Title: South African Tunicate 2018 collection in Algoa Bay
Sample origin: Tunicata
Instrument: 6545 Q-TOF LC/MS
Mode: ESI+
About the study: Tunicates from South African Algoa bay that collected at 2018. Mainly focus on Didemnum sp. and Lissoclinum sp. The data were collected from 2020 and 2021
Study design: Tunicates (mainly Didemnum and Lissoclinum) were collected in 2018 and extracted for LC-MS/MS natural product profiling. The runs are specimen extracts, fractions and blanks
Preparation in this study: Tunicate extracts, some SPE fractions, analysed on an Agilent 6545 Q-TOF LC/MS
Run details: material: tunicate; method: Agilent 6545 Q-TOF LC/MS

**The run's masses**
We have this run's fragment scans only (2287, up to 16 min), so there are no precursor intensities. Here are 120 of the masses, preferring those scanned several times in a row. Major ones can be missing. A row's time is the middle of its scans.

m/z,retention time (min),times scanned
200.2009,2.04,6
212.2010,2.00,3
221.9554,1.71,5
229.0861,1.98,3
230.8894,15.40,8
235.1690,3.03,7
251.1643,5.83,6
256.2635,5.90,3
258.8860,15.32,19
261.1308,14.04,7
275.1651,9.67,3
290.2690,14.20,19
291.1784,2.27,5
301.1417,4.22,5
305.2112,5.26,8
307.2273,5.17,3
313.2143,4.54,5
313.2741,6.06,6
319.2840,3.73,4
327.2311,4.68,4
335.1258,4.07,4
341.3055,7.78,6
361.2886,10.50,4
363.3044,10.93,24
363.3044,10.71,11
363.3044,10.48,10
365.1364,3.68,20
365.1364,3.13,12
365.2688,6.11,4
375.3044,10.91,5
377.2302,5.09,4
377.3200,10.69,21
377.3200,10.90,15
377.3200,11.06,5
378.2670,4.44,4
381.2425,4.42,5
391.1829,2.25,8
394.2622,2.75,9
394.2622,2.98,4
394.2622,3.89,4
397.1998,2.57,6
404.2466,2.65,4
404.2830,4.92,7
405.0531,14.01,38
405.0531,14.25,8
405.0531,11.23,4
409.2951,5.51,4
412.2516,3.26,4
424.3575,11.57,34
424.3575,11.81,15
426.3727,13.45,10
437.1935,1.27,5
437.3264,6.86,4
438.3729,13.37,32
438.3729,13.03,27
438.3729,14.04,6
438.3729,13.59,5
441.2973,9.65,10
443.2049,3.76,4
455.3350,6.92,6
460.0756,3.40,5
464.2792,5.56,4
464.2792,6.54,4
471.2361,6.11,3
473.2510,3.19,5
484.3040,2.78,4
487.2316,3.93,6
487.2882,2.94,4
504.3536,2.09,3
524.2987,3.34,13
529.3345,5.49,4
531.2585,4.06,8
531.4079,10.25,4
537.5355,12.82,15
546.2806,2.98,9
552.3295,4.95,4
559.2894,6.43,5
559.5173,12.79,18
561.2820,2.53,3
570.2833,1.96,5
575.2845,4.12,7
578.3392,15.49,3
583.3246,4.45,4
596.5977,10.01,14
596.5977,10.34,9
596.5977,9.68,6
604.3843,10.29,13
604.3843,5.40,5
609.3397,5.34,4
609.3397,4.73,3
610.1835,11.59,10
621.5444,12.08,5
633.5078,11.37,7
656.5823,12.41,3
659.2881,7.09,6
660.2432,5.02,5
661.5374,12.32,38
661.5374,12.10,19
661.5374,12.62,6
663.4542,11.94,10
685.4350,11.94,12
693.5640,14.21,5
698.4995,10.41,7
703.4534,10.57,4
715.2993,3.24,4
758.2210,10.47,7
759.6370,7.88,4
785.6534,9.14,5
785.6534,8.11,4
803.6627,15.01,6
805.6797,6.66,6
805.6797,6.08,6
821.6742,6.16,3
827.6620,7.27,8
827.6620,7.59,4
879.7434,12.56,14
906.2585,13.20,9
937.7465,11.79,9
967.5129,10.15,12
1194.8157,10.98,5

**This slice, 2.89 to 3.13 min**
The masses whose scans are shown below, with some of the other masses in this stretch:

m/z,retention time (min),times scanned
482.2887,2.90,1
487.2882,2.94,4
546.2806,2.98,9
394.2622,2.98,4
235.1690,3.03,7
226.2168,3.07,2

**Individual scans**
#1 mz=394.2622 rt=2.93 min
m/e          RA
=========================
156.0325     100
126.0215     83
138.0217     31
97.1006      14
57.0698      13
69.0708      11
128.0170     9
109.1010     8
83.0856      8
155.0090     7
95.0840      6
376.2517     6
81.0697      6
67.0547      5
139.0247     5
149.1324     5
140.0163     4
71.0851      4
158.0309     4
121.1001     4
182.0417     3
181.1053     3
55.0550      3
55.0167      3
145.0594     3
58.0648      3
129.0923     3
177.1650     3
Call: Likely formula C19H39NO5S ([M+H]+, ion C19H40NO5S+). Confidence 0.94. Likely class: Fatty Acyls.
Peak formulas, by exact mass: m/z 376.2517 C19H38NO4S+ (loss of H2O); m/z 156.0325 C3H10NO4S+; m/z 149.1324 C11H17+; m/z 140.0163 C6H6NOS+; m/z 138.0217 C3H8NO3S+; m/z 128.0170 C5H6NOS+; m/z 126.0215 C2H8NO3S+; m/z 109.1010 C8H13+; m/z 97.1006 C7H13+; m/z 83.0856 C6H11+; m/z 81.0697 C6H9+; m/z 71.0851 C5H11+; m/z 69.0708 C5H9+; m/z 67.0547 C5H7+; m/z 57.0698 C4H9+
Possible structures for C19H39NO5S [M+H]+ (probability): CCCCCCCCCCCCCCCC(=O)N(CO)CCS(=O)(=O)O (in silico) (0.17); something else (0.83)

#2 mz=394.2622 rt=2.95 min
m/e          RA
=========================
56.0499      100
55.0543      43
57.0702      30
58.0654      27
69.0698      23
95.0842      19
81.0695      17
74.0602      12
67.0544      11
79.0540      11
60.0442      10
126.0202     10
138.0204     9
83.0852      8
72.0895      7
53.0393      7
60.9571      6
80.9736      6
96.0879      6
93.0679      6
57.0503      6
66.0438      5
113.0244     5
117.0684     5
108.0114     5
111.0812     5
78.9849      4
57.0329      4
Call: Likely formula C19H39NO5S ([M+H]+, ion C19H40NO5S+). A better scan would help confirm this. Confidence 0.73.
Peak formulas, by exact mass: m/z 111.0812 C7H11O+; m/z 108.0114 C2H6NO2S+; m/z 83.0852 C6H11+; m/z 81.0695 C6H9+; m/z 79.0540 C6H7+; m/z 78.9849 CH3O2S+; m/z 74.0602 C3H8NO+; m/z 69.0698 C5H9+; m/z 67.0544 C5H7+; m/z 60.0442 C2H6NO+; m/z 58.0654 C3H8N+; m/z 57.0702 C4H9+; m/z 57.0329 C3H5O+; m/z 56.0499 C3H6N+; m/z 55.0543 C4H7+; m/z 53.0393 C4H5+
Possible structures for C19H39NO5S [M+H]+ (probability): CCCCCCCCCCCCCCC(O)CC(=O)NCCS(=O)(=O)O (in silico) (0.10); something else (0.90)

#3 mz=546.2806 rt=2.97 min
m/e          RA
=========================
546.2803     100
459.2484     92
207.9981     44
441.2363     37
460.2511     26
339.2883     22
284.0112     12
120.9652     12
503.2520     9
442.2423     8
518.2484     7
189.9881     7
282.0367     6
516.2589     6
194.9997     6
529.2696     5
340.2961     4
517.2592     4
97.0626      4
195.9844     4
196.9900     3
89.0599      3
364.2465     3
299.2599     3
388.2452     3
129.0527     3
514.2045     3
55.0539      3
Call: Likely the lipid LPS 18:1 (C24H46NO9P, [M+Na]+). Confidence 0.90.
Peak formulas, by exact mass: m/z 546.2803 C24H46NNaO9P+ (precursor); m/z 518.2484 C22H42NNaO9P+ (loss of C2H4); m/z 441.2363 C21H39NaO6P+ (loss of C3H7NO3); m/z 340.2961 C22H39NNa+; m/z 207.9981 C3H8NNaO6P+; m/z 189.9881 C3H6NNaO5P+; m/z 97.0626 C4H10NaO+

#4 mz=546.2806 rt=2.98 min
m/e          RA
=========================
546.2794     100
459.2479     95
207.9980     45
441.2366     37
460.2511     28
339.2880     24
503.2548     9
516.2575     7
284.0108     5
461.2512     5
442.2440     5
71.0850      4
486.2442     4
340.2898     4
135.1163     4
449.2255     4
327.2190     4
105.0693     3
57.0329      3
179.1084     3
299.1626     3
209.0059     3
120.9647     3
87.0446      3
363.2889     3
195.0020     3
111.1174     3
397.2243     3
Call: Lipid LPS 18:1 (C24H46NO9P, [M+Na]+); chains and positions are not fixed. Confidence 0.90.
Peak formulas, by exact mass: m/z 546.2794 C24H46NNaO9P+ (precursor); m/z 441.2366 C21H39NaO6P+ (loss of C3H7NO3); m/z 207.9980 C3H8NNaO6P+; m/z 135.1163 C10H15+; m/z 71.0850 C5H11+

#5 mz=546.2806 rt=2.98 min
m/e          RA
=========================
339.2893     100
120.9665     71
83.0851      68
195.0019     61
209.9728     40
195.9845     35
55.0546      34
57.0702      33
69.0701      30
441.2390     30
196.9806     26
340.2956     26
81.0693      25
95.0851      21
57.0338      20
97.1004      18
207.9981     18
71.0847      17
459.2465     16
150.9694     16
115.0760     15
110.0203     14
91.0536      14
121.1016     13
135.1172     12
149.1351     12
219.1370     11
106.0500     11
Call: Likely the lipid LPS 18:1 (C24H46NO9P, [M+Na]+). A better scan would help confirm this. Confidence 0.75.
Peak formulas, by exact mass: m/z 459.2465 C21H41NaO7P+ (loss of C3H5NO2); m/z 339.2893 C21H39O3+; m/z 219.1370 C14H19O2+; m/z 207.9981 C3H8NNaO6P+; m/z 195.0019 C3H9NaO6P+; m/z 135.1172 C10H15+; m/z 121.1016 C9H13+; m/z 115.0760 C6H11O2+; m/z 110.0203 C3H5NNaO2+; m/z 106.0500 C3H8NO3+; m/z 97.1004 C7H13+; m/z 95.0851 C7H11+; m/z 91.0536 C7H7+; m/z 83.0851 C6H11+; m/z 81.0693 C6H9+; m/z 71.0847 C5H11+; m/z 69.0701 C5H9+; m/z 57.0702 C4H9+; m/z 57.0338 C3H5O+; m/z 55.0546 C4H7+

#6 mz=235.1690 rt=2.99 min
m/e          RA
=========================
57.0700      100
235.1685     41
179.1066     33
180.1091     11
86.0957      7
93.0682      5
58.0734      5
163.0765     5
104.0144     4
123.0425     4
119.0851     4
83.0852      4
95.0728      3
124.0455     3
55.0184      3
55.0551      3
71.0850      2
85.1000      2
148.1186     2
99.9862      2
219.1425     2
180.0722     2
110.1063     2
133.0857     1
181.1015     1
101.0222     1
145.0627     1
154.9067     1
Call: Tentatively 3,5-Ditert-butyl-4-hydroxybenzaldehyde, CC(C)(C)c1cc(C=O)cc(C(C)(C)C)c1O (C15H22O2, [M+H]+). A better scan would help confirm this. Confidence 0.65.
Peak formulas, by exact mass: m/z 235.1685 C15H23O2+ (precursor); m/z 179.1066 C11H15O2+ (loss of C4H8); m/z 57.0700 C4H9+ (loss of C11H14O2)
Possible structures for C15H22O2 [M+H]+ (probability): 3,5-Ditert-butyl-4-hydroxybenzaldehyde, CC(C)(C)c1cc(C=O)cc(C(C)(C)C)c1O (0.65); 3,5-Di-tert-butylsalicylaldehyde, CC(C)(C)c1cc(C=O)c(O)c(C(C)(C)C)c1 (0.17); 3,5-Di-tert-butylbenzoic acid, CC(C)(C)c1cc(C(=O)O)cc(C(C)(C)C)c1 (0.03); something else (0.15)

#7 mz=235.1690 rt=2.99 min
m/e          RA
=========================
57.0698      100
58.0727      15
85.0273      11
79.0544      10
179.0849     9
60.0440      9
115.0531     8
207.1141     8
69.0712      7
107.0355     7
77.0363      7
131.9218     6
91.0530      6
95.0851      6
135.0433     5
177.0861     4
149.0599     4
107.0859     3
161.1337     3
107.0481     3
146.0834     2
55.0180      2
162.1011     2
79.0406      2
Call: Likely formula C15H22O2 ([M+H]+, ion C15H23O2+). Confidence 0.82.
Peak formulas, by exact mass: m/z 135.0433 C8H7O2+ (loss of C7H16); m/z 95.0851 C7H11+ (loss of C8H12O2); m/z 79.0544 C6H7+ (loss of C9H16O2); m/z 57.0698 C4H9+ (loss of C11H14O2)
Possible structures for C15H22O2 [M+H]+ (probability): 3,5-Ditert-butyl-4-hydroxybenzaldehyde, CC(C)(C)c1cc(C=O)cc(C(C)(C)C)c1O (0.16); 3,5-Di-tert-butylsalicylaldehyde, CC(C)(C)c1cc(C=O)c(O)c(C(C)(C)C)c1 (0.07); something else (0.77)

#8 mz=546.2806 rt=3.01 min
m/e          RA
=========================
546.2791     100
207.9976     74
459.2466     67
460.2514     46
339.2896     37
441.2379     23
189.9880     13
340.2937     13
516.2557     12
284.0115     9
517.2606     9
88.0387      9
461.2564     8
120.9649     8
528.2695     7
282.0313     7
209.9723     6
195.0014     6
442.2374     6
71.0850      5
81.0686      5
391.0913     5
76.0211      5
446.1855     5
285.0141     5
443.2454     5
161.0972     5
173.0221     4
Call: Likely the lipid LPS 18:1 (C24H46NO9P, [M+Na]+). Confidence 0.81.
Peak formulas, by exact mass: m/z 546.2791 C24H46NNaO9P+ (precursor); m/z 528.2695 C24H44NNaO8P+ (loss of H2O); m/z 459.2466 C21H41NaO7P+ (loss of C3H5NO2); m/z 442.2374 C22H37NO6P+; m/z 339.2896 C21H39O3+; m/z 207.9976 C3H8NNaO6P+; m/z 189.9880 C3H6NNaO5P+; m/z 88.0387 C3H6NO2+; m/z 71.0850 C5H11+

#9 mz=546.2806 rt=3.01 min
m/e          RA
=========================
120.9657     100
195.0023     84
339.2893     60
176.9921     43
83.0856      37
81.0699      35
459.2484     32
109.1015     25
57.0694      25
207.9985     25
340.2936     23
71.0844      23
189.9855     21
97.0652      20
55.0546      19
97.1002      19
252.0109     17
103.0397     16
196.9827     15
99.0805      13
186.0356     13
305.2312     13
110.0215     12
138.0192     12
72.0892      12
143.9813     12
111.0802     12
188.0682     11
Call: The ion is C24H46NNaO9P+. Confidence 0.98. Likely class: Glycerophospholipids.
Peak formulas, by exact mass: m/z 339.2893 C21H39O3+; m/z 305.2312 C16H33O5+; m/z 207.9985 C3H8NNaO6P+; m/z 196.9827 C2H7NaO7P+; m/z 195.0023 C3H9NaO6P+; m/z 176.9921 C3H7NaO5P+; m/z 143.9813 C2H4NNaO3P+; m/z 138.0192 C6H4NO3+; m/z 111.0802 C7H11O+; m/z 110.0215 C3H5NNaO2+; m/z 109.1015 C8H13+; m/z 103.0397 C4H7O3+; m/z 99.0805 C6H11O+; m/z 97.1002 C7H13+; m/z 97.0652 C6H9O+; m/z 83.0856 C6H11+; m/z 81.0699 C6H9+; m/z 57.0694 C4H9+; m/z 55.0546 C4H7+

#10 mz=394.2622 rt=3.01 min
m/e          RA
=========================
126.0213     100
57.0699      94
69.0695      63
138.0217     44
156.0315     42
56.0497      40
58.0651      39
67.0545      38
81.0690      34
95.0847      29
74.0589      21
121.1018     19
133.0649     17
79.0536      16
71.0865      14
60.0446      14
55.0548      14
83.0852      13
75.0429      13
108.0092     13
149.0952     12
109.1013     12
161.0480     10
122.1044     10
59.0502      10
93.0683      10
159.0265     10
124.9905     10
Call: Tentative composition C19H40NO5S+. Confidence 0.57.
Peak formulas, by exact mass: m/z 159.0265 C10H7S+; m/z 156.0315 C3H10NO4S+; m/z 149.0952 C10H13O+; m/z 138.0217 C3H8NO3S+; m/z 133.0649 C9H9O+; m/z 126.0213 C2H8NO3S+; m/z 124.9905 C2H5O4S+; m/z 121.1018 C9H13+; m/z 109.1013 C8H13+; m/z 95.0847 C7H11+; m/z 83.0852 C6H11+; m/z 81.0690 C6H9+; m/z 79.0536 C6H7+; m/z 71.0865 C5H11+; m/z 69.0695 C5H9+; m/z 67.0545 C5H7+; m/z 60.0446 C2H6NO+; m/z 58.0651 C3H8N+; m/z 57.0699 C4H9+; m/z 56.0497 C3H6N+; m/z 55.0548 C4H7+

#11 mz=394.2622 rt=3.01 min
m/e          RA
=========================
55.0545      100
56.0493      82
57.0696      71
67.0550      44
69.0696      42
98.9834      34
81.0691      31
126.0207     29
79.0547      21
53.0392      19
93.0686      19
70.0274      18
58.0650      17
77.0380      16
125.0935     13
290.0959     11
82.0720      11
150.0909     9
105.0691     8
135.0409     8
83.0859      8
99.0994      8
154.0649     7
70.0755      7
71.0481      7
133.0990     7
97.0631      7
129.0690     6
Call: Likely formula C19H39NO5S ([M+H]+, ion C19H40NO5S+). A better scan would help confirm this. Confidence 0.71.
Peak formulas, by exact mass: m/z 150.0909 C9H12NO+; m/z 129.0690 C10H9+; m/z 105.0691 C8H9+; m/z 83.0859 C6H11+; m/z 81.0691 C6H9+; m/z 79.0547 C6H7+; m/z 77.0380 C6H5+; m/z 69.0696 C5H9+; m/z 67.0550 C5H7+; m/z 58.0650 C3H8N+; m/z 57.0696 C4H9+; m/z 56.0493 C3H6N+; m/z 55.0545 C4H7+; m/z 53.0392 C4H5+
Possible structures for C19H39NO5S [M+H]+ (probability): CCCCCCCCCCCCCCC(O)CC(=O)NCCS(=O)(=O)O (in silico) (0.10); something else (0.90)

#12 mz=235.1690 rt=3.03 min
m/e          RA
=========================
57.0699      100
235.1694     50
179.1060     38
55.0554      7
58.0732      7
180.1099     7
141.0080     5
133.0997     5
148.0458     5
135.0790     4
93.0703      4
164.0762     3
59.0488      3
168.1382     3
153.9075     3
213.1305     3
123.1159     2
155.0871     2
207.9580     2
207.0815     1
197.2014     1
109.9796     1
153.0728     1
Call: Likely formula C15H22O2 ([M+H]+, ion C15H23O2+). A better scan would help confirm this. Confidence 0.87.
Peak formulas, by exact mass: m/z 235.1694 C15H23O2+ (precursor); m/z 179.1060 C11H15O2+ (loss of C4H8); m/z 57.0699 C4H9+ (loss of C11H14O2)
Possible structures for C15H22O2 [M+H]+ (probability): 3,5-Ditert-butyl-4-hydroxybenzaldehyde, CC(C)(C)c1cc(C=O)cc(C(C)(C)C)c1O (0.29); 3,5-Di-tert-butylsalicylaldehyde, CC(C)(C)c1cc(C=O)c(O)c(C(C)(C)C)c1 (0.18); Petasol, C=C(C)C1CC2(C)C(=CC1=O)CCC(O)C2C (0.12); something else (0.41)

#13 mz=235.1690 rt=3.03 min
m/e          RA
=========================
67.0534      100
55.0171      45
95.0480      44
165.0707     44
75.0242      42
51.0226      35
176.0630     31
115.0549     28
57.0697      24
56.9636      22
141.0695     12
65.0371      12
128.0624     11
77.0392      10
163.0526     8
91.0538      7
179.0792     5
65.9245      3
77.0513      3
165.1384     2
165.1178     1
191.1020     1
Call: The ion is C15H23O2+. Confidence 0.94.
Peak formulas, by exact mass: m/z 128.0624 C10H8+•; m/z 115.0549 C9H7+; m/z 91.0538 C7H7+ (loss of C8H16O2); m/z 77.0392 C6H5+ (loss of C9H18O2); m/z 67.0534 C5H7+ (loss of C10H16O2); m/z 57.0697 C4H9+ (loss of C11H14O2); m/z 55.0171 C3H3O+ (loss of C12H20O); m/z 51.0226 C4H3+ (loss of C11H20O2)

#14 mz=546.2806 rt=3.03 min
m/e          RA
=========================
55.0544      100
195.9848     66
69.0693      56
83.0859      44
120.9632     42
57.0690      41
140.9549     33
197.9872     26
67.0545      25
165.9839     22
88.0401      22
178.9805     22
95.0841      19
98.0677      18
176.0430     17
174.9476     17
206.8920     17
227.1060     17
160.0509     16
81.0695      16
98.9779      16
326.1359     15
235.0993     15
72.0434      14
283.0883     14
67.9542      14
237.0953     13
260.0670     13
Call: Likely the lipid LPS 18:1 (C24H46NO9P, [M+Na]+). A better scan would help confirm this. Confidence 0.75.
Peak formulas, by exact mass: m/z 326.1359 C12H25NO7P+; m/z 235.0993 C16H13NO+•; m/z 227.1060 C15H15O2+; m/z 160.0509 C10H8O2+•; m/z 88.0401 C3H6NO2+; m/z 83.0859 C6H11+; m/z 81.0695 C6H9+; m/z 72.0434 C3H6NO+; m/z 69.0693 C5H9+; m/z 67.0545 C5H7+; m/z 57.0690 C4H9+; m/z 55.0544 C4H7+

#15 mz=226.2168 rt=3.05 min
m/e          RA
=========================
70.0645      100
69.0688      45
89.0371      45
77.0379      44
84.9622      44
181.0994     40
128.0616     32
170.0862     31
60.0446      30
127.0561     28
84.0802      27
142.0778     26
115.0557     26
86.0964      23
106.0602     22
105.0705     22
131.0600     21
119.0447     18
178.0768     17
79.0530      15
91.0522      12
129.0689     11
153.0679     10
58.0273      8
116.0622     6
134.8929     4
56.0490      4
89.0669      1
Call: Tentative composition C14H28NO+.

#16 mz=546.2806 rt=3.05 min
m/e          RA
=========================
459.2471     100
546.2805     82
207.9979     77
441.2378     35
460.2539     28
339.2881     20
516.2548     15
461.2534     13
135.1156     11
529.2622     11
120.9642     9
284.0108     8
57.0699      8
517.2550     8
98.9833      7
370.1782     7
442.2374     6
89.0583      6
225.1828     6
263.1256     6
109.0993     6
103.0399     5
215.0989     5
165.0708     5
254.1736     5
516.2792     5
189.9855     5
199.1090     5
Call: Likely the lipid LPS 18:1 (C24H46NO9P, [M+Na]+). Confidence 0.81.
Peak formulas, by exact mass: m/z 546.2805 C24H46NNaO9P+ (precursor); m/z 517.2550 C23H43NaO9P+ (loss of CH3N); m/z 459.2471 C21H41NaO7P+ (loss of C3H5NO2); m/z 442.2374 C22H37NO6P+; m/z 263.1256 C13H20NaO4+; m/z 225.1828 C12H26NaO2+; m/z 207.9979 C3H8NNaO6P+; m/z 103.0399 C4H7O3+; m/z 57.0699 C4H9+

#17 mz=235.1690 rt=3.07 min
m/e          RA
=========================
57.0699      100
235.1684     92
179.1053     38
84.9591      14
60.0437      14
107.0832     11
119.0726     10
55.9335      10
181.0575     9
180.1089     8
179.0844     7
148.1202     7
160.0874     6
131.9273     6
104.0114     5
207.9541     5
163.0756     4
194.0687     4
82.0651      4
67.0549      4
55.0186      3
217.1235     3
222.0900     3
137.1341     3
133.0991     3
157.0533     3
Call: Likely formula C15H22O2 ([M+H]+, ion C15H23O2+). Confidence 0.91.
Peak formulas, by exact mass: m/z 235.1684 C15H23O2+ (precursor); m/z 163.0756 C10H11O2+ (loss of C5H12); m/z 57.0699 C4H9+ (loss of C11H14O2)
Possible structures for C15H22O2 [M+H]+ (probability): Petasol, C=C(C)C1CC2(C)C(=CC1=O)CCC(O)C2C (0.43); 3,5-Ditert-butyl-4-hydroxybenzaldehyde, CC(C)(C)c1cc(C=O)cc(C(C)(C)C)c1O (0.12); something else (0.45)

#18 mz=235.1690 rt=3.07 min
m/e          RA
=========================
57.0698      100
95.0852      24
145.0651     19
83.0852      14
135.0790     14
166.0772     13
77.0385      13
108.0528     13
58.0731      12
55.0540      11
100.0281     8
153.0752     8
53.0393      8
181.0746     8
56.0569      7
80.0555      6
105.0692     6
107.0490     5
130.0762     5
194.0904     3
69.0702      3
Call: Likely formula C15H22O2 ([M+H]+, ion C15H23O2+). Confidence 0.81.
Peak formulas, by exact mass: m/z 107.0490 C7H7O+ (loss of C8H16O); m/z 105.0692 C8H9+ (loss of C7H14O2); m/z 95.0852 C7H11+ (loss of C8H12O2); m/z 83.0852 C6H11+ (loss of C9H12O2); m/z 77.0385 C6H5+ (loss of C9H18O2); m/z 57.0698 C4H9+ (loss of C11H14O2); m/z 55.0540 C4H7+ (loss of C11H16O2); m/z 53.0393 C4H5+ (loss of C11H18O2)
Possible structures for C15H22O2 [M+H]+ (probability): 3,5-Ditert-butyl-4-hydroxybenzaldehyde, CC(C)(C)c1cc(C=O)cc(C(C)(C)C)c1O (0.13); 3,5-Di-tert-butylsalicylaldehyde, CC(C)(C)c1cc(C=O)c(O)c(C(C)(C)C)c1 (0.05); something else (0.82)

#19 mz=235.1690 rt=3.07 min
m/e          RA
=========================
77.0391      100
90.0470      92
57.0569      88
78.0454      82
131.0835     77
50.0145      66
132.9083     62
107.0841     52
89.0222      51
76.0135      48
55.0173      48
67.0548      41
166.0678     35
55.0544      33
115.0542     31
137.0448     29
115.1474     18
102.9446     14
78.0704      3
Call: Tentative composition C15H23O2+. Confidence 0.70.
Peak formulas, by exact mass: m/z 115.1474 C8H19+ (loss of C7H4O2); m/z 115.0542 C9H7+; m/z 90.0470 C7H6+•; m/z 78.0454 C6H6+•; m/z 77.0391 C6H5+ (loss of C9H18O2); m/z 67.0548 C5H7+ (loss of C10H16O2); m/z 55.0544 C4H7+ (loss of C11H16O2); m/z 55.0173 C3H3O+ (loss of C12H20O); m/z 50.0145 C4H2+•

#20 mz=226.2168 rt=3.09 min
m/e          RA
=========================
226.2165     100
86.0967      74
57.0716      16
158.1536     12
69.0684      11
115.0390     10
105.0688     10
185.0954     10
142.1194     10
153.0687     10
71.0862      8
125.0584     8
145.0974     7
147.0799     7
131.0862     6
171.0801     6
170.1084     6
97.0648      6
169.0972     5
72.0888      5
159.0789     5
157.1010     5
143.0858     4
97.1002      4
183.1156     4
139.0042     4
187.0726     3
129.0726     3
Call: Likely formula C14H27NO ([M+H]+, ion C14H28NO+). Confidence 0.78.
Peak formulas, by exact mass: m/z 226.2165 C14H28NO+ (precursor); m/z 158.1536 C9H20NO+ (loss of C5H8); m/z 105.0688 C8H9+; m/z 97.1002 C7H13+ (loss of C7H15NO); m/z 97.0648 C6H9O+ (loss of C8H19N); m/z 86.0967 C5H12N+ (loss of C9H16O); m/z 71.0862 C5H11+ (loss of C9H17NO)

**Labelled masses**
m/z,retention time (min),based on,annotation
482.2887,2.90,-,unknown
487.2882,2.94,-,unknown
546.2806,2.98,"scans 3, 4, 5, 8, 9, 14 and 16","likely LPS 18:1, C24H46NO9P [M+Na]+"
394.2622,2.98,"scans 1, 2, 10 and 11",probably C19H39NO5S [M+H]+
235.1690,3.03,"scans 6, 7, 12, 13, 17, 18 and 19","tentatively 3,5-Ditert-butyl-4-hydroxybenzaldehyde, C15H22O2 [M+H]+, usually a lab contaminant"
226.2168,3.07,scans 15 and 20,probably C14H27NO [M+H]+